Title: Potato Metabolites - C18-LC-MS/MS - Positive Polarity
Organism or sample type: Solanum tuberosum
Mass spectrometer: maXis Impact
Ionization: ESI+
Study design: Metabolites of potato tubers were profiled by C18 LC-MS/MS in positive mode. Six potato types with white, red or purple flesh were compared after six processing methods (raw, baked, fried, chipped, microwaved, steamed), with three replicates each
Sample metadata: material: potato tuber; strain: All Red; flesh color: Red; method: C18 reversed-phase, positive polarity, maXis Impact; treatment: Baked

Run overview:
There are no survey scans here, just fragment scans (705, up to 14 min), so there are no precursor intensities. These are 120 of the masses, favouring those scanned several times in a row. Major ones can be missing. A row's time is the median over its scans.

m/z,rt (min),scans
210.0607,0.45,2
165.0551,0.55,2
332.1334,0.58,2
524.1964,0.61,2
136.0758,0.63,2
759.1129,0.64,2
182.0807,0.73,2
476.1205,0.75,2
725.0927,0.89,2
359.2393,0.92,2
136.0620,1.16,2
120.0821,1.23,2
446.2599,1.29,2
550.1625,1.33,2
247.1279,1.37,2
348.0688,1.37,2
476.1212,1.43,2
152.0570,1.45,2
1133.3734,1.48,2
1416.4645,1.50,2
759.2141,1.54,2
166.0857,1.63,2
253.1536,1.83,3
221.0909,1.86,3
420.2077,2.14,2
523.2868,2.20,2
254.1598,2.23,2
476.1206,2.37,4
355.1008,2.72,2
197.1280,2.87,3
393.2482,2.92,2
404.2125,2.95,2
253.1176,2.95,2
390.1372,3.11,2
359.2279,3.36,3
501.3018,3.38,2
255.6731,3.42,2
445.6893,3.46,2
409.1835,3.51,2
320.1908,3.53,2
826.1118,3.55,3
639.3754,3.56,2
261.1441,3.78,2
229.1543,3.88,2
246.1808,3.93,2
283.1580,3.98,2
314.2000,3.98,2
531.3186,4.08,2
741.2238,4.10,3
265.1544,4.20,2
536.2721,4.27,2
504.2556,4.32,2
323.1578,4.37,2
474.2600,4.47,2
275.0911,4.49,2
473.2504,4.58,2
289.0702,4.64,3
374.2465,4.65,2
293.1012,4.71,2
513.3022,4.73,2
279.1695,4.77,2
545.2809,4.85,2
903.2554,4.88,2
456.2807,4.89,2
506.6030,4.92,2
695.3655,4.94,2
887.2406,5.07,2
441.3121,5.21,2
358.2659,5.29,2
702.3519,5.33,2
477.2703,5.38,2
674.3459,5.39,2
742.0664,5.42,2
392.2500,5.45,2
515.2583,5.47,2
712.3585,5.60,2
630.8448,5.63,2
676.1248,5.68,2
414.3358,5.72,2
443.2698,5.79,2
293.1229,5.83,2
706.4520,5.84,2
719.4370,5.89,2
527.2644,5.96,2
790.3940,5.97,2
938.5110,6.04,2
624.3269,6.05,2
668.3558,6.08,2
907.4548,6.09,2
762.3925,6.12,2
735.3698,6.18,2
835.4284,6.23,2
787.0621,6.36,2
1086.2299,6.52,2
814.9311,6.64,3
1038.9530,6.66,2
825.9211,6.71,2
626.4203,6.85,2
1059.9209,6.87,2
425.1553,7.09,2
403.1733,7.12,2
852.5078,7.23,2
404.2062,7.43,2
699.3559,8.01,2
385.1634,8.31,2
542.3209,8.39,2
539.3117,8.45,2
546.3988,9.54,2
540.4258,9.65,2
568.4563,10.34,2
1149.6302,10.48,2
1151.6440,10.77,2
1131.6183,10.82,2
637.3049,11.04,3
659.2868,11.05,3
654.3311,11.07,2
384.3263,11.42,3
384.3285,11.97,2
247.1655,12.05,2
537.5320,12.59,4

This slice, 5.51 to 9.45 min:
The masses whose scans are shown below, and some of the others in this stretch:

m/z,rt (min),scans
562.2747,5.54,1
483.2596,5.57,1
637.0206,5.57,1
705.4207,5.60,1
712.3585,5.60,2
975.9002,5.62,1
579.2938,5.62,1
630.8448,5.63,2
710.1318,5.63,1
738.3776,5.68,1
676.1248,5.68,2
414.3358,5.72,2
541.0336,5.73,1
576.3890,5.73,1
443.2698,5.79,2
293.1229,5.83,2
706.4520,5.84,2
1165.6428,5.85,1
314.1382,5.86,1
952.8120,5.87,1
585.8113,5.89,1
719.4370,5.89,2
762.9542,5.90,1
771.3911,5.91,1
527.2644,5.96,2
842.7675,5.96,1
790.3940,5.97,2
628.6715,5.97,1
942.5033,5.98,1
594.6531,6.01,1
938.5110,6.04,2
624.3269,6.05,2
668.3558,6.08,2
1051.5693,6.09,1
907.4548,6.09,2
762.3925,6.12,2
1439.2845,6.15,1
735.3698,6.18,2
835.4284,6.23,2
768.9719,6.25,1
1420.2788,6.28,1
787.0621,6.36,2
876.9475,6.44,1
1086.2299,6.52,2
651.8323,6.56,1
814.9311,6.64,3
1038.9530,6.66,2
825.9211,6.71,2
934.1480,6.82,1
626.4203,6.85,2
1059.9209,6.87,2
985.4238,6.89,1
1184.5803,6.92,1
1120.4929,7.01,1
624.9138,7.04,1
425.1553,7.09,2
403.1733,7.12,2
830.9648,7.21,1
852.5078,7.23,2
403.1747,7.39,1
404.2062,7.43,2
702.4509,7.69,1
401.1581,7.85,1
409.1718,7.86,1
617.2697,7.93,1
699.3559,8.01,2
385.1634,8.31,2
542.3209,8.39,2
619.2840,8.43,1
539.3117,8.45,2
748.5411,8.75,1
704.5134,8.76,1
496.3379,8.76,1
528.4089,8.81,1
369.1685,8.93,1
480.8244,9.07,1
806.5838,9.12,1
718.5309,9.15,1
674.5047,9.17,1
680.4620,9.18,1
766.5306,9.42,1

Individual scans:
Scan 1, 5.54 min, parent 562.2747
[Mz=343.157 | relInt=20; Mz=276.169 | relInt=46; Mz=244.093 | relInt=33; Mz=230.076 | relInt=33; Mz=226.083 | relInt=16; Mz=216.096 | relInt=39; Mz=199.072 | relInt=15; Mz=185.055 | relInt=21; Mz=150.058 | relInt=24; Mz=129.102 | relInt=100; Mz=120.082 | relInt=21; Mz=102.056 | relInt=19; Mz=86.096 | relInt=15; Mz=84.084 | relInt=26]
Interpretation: Fragments with one fitting formula: 102.056 C4H8NO2+, 86.096 C5H12N+. No formula scored well. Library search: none.

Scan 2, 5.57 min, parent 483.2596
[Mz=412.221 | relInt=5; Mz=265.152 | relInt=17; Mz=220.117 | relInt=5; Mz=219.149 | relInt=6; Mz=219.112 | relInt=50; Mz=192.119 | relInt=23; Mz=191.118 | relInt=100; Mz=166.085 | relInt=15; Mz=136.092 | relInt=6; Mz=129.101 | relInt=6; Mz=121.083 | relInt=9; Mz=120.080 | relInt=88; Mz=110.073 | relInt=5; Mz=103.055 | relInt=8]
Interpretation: C26H35N4O5+; most likely C26H34N4O5 as [M+H]+. No structure assigned. A better scan would help confirm this. (p = 0.86).
Candidates for C26H34N4O5 [M+H]+, with the chance of each: CC(N)C(=O)NC(Cc1ccccc1)C(=O)NC(C(=O)NC(Cc1ccccc1)C(=O)O)C(C)C (in silico): 10% | CC(NC(=O)C(N)Cc1ccccc1)C(=O)NC(C(=O)NC(Cc1ccccc1)C(=O)O)C(C)C (in silico): 5% | not listed: 85%
Peaks: m/z 103.055 C8H7+ | m/z 166.085 C9H12NO2+ | m/z 191.118 C11H15N2O+ | m/z 219.112 C12H15N2O2+ | m/z 219.149 C13H19N2O+ | m/z 265.152 C9H21N4O5+ | m/z 412.221 C23H30N3O4+

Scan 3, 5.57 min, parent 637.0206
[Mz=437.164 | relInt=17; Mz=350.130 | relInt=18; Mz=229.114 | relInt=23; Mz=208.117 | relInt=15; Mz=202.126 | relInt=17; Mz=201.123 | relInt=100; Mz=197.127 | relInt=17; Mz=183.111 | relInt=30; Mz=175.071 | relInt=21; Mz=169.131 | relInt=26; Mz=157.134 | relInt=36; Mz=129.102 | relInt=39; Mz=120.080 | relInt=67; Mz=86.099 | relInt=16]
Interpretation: Fragments with one fitting formula: 157.134 C8H17N2O+. No formula scored well. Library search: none.

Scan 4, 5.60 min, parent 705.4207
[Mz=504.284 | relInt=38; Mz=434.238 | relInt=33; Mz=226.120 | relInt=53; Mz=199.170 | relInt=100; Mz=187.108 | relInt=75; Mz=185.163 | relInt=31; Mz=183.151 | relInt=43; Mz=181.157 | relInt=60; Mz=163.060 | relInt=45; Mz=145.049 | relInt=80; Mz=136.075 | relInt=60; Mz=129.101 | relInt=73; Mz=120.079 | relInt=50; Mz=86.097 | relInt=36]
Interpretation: Fragments with one fitting formula: 86.097 C5H12N+. No formula scored well. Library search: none.

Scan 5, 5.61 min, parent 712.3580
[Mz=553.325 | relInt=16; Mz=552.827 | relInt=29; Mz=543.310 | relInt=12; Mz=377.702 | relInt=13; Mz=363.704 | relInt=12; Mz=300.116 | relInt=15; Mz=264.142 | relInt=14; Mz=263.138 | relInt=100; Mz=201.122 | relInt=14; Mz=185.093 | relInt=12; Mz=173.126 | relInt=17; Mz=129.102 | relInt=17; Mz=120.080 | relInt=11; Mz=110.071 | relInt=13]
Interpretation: No formula scored well. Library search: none.

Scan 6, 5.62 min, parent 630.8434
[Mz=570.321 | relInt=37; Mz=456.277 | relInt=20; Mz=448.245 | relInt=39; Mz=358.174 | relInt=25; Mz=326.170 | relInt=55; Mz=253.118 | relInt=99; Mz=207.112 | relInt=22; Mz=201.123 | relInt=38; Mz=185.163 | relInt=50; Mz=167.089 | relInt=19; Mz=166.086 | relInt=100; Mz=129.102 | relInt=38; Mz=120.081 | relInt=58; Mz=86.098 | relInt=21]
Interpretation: No formula scored well. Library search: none.

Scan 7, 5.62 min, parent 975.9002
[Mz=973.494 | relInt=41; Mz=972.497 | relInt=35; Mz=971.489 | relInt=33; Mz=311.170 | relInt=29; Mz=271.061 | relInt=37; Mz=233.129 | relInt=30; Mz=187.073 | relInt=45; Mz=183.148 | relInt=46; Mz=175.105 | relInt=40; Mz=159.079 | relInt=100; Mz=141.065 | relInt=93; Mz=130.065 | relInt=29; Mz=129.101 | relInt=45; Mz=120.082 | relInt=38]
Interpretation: Fragments with one fitting formula: 130.065 C9H8N+. No formula scored well. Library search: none.

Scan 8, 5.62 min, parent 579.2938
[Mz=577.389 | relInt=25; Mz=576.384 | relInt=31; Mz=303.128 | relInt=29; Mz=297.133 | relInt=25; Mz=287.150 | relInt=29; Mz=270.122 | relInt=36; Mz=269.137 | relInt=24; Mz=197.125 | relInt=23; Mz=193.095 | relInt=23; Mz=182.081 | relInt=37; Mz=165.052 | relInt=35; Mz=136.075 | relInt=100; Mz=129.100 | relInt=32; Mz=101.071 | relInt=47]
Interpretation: Fragments with one fitting formula: 101.071 C4H9N2O+. No formula scored well. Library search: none.

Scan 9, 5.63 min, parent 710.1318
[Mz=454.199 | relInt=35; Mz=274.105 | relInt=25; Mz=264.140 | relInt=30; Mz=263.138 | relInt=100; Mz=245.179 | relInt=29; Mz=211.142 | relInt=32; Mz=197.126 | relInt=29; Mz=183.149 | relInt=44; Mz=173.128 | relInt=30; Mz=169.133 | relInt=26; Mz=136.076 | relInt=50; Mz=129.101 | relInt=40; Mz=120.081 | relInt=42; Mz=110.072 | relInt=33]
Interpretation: No formula scored well. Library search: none.

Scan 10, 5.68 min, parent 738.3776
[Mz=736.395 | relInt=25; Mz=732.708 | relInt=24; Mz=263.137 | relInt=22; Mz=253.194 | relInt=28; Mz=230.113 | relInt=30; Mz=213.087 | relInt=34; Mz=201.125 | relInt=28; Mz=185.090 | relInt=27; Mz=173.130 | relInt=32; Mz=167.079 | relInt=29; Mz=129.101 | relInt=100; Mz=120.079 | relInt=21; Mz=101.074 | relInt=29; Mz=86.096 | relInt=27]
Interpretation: Ion formula probably C37H52N7O9+. The call may need more than this one scan. (p = 0.57).
Peaks: m/z 86.096 C5H12N+ | m/z 201.125 C12H15N3+• | m/z 253.194 C19H25+

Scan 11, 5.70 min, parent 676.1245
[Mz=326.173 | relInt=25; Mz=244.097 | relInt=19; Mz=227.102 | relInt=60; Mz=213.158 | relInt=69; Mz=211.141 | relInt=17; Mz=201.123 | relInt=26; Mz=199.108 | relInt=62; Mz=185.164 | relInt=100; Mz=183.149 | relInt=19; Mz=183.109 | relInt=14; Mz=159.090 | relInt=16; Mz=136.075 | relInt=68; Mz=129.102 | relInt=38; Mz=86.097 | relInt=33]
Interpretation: Fragments with one fitting formula: 86.097 C5H12N+. No formula scored well. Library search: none.

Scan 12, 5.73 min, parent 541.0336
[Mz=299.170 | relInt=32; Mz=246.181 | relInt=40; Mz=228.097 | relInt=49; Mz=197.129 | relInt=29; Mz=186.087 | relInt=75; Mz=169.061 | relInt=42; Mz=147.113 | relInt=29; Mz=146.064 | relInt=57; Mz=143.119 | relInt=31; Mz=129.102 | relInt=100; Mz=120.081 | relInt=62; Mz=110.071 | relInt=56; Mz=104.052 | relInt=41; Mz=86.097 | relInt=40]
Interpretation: Fragments with one fitting formula: 86.097 C5H12N+. No formula scored well. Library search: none.

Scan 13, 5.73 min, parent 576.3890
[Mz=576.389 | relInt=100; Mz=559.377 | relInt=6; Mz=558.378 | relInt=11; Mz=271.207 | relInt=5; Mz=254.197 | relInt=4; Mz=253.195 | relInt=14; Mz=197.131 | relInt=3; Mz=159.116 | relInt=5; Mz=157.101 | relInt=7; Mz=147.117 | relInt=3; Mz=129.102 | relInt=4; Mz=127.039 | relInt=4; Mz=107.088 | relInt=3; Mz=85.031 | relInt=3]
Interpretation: Ion formula probably C33H54NO7+. (p = 0.69).
Candidates for C33H53NO7 [M+H]+, with the chance of each: 3beta-{O-glucopyranosyloxy}-22alphaN-spirosol-5-ene, CC1CCC2(NC1)OC1CC3C4CC=C5CC(OC6OC(CO)C(O)C(O)C6O)CCC5(C)C4CCC3(C)C1C2C: 50% | not listed: 50%
Peaks: m/z 127.039 C6H7O3+ | m/z 147.117 C11H15+ | m/z 157.101 C12H13+ | m/z 159.116 C12H15+ | m/z 197.131 C15H17+ | m/z 253.195 C19H25+ | m/z 271.207 C19H27O+ | m/z 558.378 C33H52NO6+ | m/z 576.389 C33H54NO7+ precursor

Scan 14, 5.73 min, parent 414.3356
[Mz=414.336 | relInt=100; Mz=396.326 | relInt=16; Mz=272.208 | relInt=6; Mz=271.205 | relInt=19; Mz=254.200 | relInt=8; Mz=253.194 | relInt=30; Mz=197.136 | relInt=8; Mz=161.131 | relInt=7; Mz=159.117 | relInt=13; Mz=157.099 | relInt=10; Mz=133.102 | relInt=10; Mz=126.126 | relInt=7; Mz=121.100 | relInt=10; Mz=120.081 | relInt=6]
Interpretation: Tentatively Solasodine, CC1CCC2(NC1)OC1CC3C4CC=C5CC(O)CCC5(C)C4CCC3(C)C1C2C (C27H43NO2, [M+H]+).

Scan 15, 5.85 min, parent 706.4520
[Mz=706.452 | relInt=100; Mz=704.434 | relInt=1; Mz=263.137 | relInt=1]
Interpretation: [M+H]+ of C39H63NO10; probably beta-Chaconine, CC1CCC2C(C)C3C(CC4C5CC=C6CC(OC7OC(CO)C(O)C(O)C7OC7OC(C)C(O)C(O)C7O)CCC6(C)C5CCC43C)N2C1 or a near isomer. A better scan would help confirm this. (p = 0.75)

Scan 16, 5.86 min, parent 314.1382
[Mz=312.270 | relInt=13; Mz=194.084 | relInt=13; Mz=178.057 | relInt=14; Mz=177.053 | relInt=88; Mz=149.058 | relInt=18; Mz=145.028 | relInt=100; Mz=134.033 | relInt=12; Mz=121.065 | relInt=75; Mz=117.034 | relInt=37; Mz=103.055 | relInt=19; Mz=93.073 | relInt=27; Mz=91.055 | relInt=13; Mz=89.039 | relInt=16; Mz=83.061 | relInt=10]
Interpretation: The ion is C18H20NO4+. (p = 0.97). Class: Phenols. A better scan would help confirm this.
Peaks: m/z 89.039 C7H5+ | m/z 91.055 C7H7+ | m/z 103.055 C8H7+ | m/z 117.034 C8H5O+ | m/z 121.065 C8H9O+ | m/z 145.028 C9H5O2+ | m/z 177.053 C10H9O3+

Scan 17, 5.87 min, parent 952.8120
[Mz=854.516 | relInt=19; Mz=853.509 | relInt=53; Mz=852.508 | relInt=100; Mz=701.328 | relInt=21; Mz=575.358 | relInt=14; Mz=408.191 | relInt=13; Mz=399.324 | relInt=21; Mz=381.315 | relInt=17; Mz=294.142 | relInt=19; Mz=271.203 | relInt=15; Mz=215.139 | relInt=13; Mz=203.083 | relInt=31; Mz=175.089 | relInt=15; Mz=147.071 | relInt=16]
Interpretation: No formula scored well. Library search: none.

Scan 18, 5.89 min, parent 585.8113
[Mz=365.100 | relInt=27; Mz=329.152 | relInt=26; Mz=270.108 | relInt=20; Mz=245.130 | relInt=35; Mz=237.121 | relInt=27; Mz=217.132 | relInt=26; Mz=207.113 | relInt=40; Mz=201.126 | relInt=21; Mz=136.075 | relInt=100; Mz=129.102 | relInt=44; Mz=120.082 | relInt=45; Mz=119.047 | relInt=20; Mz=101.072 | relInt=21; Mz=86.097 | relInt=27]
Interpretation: Fragments with one fitting formula: 101.072 C4H9N2O+, 86.097 C5H12N+. No formula scored well. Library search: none.

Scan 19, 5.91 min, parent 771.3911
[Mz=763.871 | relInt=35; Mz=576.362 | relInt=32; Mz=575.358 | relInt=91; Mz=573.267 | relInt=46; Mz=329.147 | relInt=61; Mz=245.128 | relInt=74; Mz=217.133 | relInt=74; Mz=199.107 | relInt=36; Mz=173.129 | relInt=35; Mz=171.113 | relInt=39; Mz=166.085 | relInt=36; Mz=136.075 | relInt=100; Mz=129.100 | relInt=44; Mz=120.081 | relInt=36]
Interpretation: No formula scored well. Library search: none.

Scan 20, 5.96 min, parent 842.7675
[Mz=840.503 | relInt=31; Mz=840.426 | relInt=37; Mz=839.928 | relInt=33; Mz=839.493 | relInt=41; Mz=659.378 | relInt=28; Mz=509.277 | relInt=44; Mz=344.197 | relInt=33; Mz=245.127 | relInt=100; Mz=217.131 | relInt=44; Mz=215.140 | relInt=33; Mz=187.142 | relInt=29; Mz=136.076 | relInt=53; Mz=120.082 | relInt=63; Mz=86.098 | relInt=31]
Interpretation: Fragments with one fitting formula: 136.076 C8H10NO+. No formula scored well. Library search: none.

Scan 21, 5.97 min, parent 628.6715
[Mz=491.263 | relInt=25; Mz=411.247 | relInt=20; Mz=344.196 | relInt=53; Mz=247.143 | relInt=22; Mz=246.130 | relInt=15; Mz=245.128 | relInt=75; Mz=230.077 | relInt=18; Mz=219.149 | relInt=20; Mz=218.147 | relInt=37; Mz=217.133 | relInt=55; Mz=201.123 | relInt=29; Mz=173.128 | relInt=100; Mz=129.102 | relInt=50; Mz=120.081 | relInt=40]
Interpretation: No formula scored well. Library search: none.

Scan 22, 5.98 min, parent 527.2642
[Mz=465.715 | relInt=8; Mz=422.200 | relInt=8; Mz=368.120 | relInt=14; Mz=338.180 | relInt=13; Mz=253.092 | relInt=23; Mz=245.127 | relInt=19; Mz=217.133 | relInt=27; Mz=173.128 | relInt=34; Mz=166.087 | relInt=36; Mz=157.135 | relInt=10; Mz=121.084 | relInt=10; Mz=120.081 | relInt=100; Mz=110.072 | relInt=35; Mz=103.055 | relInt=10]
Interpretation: No formula scored well. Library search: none.

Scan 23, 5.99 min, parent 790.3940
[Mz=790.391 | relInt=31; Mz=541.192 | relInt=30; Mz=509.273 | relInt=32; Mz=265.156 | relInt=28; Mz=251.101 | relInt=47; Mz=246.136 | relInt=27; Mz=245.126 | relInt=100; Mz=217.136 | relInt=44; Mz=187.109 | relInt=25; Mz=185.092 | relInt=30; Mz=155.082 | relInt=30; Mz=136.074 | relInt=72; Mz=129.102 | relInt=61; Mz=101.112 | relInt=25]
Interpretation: No formula scored well. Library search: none.

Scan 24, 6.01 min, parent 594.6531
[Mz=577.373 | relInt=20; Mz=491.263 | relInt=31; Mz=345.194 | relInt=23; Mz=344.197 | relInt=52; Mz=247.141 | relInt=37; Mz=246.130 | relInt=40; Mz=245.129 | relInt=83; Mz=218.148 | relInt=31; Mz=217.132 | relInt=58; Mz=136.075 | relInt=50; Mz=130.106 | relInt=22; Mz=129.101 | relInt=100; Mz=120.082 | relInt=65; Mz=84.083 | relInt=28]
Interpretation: No formula scored well. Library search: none.

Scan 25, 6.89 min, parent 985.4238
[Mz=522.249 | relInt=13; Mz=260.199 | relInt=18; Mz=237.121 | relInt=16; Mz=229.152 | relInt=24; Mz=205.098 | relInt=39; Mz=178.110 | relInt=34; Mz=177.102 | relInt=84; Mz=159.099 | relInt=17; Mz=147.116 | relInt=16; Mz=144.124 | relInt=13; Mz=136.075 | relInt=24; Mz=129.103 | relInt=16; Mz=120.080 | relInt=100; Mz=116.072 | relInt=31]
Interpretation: Fragments with one fitting formula: 147.116 C11H15+. No formula scored well. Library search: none.

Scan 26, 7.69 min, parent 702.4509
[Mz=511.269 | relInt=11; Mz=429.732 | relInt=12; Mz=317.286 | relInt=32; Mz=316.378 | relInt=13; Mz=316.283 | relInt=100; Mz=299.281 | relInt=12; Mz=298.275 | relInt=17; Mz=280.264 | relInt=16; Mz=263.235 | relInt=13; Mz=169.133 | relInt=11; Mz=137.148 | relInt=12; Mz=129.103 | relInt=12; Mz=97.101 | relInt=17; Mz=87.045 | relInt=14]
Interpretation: Fragments with one fitting formula: 97.101 C7H13+, 87.045 C4H7O2+. No formula scored well. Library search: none.

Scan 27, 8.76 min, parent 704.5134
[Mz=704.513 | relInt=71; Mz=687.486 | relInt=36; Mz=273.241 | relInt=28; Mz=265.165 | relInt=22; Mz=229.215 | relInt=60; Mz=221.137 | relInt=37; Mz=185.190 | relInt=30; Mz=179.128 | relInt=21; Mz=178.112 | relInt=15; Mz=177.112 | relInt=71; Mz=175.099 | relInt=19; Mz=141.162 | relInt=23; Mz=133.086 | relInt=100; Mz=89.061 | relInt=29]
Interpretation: [M+NH4]+ of C34H70O13; a weak lead is CCCCCCCCCCOCCOCCOCCOCCOCCOCCOCCOCCOCCOCCOCCOCCO or something close to it. (p = 0.50). Class: Organooxygen compounds.
Peaks: m/z 133.086 C6H13O3+ | m/z 175.099 C11H13NO+• | m/z 177.112 C8H17O4+ | m/z 179.128 C8H19O4+ | m/z 185.190 C12H25O+ | m/z 221.137 C10H21O5+ | m/z 229.215 C14H29O2+ | m/z 265.165 C12H25O6+ | m/z 273.241 C16H33O3+ | m/z 687.486 C34H71O13+ | m/z 704.513 C34H74NO13+ precursor

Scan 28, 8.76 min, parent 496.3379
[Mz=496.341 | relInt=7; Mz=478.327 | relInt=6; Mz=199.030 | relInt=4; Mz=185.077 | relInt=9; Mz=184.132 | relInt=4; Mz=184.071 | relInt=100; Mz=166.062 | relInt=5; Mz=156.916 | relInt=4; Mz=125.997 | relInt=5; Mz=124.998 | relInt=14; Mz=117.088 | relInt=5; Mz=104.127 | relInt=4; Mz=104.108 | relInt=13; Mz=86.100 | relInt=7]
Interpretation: The ion is C24H51NO7P+.

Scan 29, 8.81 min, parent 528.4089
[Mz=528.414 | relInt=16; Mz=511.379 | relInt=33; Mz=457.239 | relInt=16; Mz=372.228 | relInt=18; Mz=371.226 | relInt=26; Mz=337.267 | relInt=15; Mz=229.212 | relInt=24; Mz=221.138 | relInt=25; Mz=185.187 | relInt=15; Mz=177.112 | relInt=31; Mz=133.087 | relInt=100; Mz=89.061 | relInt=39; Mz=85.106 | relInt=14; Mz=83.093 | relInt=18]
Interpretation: [M+NH4]+ of C26H54O9; a weak lead is CCCCCCCCCCOCCOCCOCCOCCOCCOCCOCCOCCO or something close to it. (p = 0.68).
Peaks: m/z 89.061 C4H9O2+ | m/z 133.087 C6H13O3+ | m/z 177.112 C8H17O4+ | m/z 221.138 C10H21O5+ | m/z 371.226 C16H35O9+ | m/z 511.379 C26H55O9+ | m/z 528.414 C26H58NO9+ precursor

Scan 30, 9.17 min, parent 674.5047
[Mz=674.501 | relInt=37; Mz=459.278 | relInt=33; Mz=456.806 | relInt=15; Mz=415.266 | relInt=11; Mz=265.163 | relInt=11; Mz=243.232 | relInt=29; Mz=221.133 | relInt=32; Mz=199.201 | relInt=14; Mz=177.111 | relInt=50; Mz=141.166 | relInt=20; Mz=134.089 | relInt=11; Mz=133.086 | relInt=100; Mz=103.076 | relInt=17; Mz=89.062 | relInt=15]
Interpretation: Ion formula probably C33H72NO12+. (p = 0.58). Class: Organooxygen compounds.
Candidates for C33H68O12 [M+NH4]+, with the chance of each: CCCCCCCCCCCOCCOCCOCCOCCOCCOCCOCCOCCOCCOCCOCCO: 19% | not listed: 81%
Peaks: m/z 103.076 C5H11O2+ | m/z 133.086 C6H13O3+ | m/z 177.111 C8H17O4+ | m/z 221.133 C17H17+ | m/z 243.232 C15H31O2+ | m/z 265.163 C12H25O6+ | m/z 459.278 C20H43O11+ | m/z 674.501 C33H72NO12+ precursor

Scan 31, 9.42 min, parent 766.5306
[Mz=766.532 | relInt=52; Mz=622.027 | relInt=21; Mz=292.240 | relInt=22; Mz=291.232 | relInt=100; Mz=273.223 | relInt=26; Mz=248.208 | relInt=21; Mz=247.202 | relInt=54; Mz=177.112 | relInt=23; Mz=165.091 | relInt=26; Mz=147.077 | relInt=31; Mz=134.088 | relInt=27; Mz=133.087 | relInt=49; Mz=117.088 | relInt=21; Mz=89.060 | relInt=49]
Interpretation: [M+NH4]+ of C39H72O13, probably CCCCCCCCCc1ccc(OCCOCCOCCOCCOCCOCCOCCOCCOCCOCCOCCOCCO)cc1.

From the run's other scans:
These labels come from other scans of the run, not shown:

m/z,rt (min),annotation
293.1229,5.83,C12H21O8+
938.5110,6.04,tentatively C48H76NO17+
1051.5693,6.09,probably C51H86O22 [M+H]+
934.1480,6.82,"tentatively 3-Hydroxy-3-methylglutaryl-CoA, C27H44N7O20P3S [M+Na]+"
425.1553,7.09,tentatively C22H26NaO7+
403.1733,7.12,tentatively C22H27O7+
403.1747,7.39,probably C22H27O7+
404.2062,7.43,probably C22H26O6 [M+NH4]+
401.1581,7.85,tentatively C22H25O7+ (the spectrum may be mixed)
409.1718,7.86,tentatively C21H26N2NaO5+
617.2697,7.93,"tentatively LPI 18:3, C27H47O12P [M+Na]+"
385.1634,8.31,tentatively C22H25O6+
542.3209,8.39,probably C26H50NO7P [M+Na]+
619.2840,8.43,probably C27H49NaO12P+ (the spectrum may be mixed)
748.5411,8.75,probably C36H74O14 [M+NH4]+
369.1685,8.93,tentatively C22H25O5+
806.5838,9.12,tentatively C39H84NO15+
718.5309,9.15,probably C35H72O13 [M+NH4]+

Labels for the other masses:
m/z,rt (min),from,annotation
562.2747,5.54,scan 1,no label
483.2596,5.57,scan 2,probably C26H34N4O5 [M+H]+
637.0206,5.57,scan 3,no label
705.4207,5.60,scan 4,no label
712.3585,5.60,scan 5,no label
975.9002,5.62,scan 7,no label
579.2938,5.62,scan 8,no label
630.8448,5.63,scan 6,no label
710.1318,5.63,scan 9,no label
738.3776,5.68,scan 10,tentatively C37H52N7O9+
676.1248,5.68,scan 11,no label
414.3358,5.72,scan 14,"tentatively Solasodine, C27H43NO2 [M+H]+"
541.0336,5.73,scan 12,no label
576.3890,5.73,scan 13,tentatively C33H54NO7+
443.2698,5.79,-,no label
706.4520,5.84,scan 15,"likely beta-Chaconine or an isomer, C39H63NO10 [M+H]+"
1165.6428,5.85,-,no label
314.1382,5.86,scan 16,probably C18H20NO4+
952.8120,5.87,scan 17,no label
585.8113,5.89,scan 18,no label
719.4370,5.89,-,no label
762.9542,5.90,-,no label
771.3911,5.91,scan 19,no label
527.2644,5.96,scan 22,no label
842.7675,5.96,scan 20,no label
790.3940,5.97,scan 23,no label
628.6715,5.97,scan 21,no label
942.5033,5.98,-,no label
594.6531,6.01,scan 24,no label
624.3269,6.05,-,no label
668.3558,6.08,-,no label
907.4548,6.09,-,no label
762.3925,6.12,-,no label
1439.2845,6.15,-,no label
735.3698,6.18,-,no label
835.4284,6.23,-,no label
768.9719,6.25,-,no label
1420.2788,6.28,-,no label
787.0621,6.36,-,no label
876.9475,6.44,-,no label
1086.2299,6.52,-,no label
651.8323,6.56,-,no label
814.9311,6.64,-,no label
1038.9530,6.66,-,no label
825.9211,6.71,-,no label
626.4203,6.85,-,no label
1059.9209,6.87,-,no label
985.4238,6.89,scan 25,no label
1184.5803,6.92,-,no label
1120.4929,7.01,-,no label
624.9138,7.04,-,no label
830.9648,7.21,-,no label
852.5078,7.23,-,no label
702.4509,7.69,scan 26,no label
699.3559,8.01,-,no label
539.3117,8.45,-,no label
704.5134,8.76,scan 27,"tentatively CCCCCCCCCCOCCOCCOCCOCCOCCOCCOCCOCCOCCOCCOCCOCCO or an isomer, C34H70O13 [M+NH4]+, usually a lab contaminant"
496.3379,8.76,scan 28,probably C24H51NO7P+
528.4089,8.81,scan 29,"tentatively CCCCCCCCCCOCCOCCOCCOCCOCCOCCOCCOCCO or an isomer, C26H54O9 [M+NH4]+, usually a lab contaminant"
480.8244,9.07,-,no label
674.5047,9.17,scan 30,tentatively C33H72NO12+
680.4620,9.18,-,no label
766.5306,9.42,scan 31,"likely CCCCCCCCCc1ccc(OCCOCCOCCOCCOCCOCCOCCOCCOCCOCCOCCOCCO)cc1, C39H72O13 [M+NH4]+, usually a lab contaminant"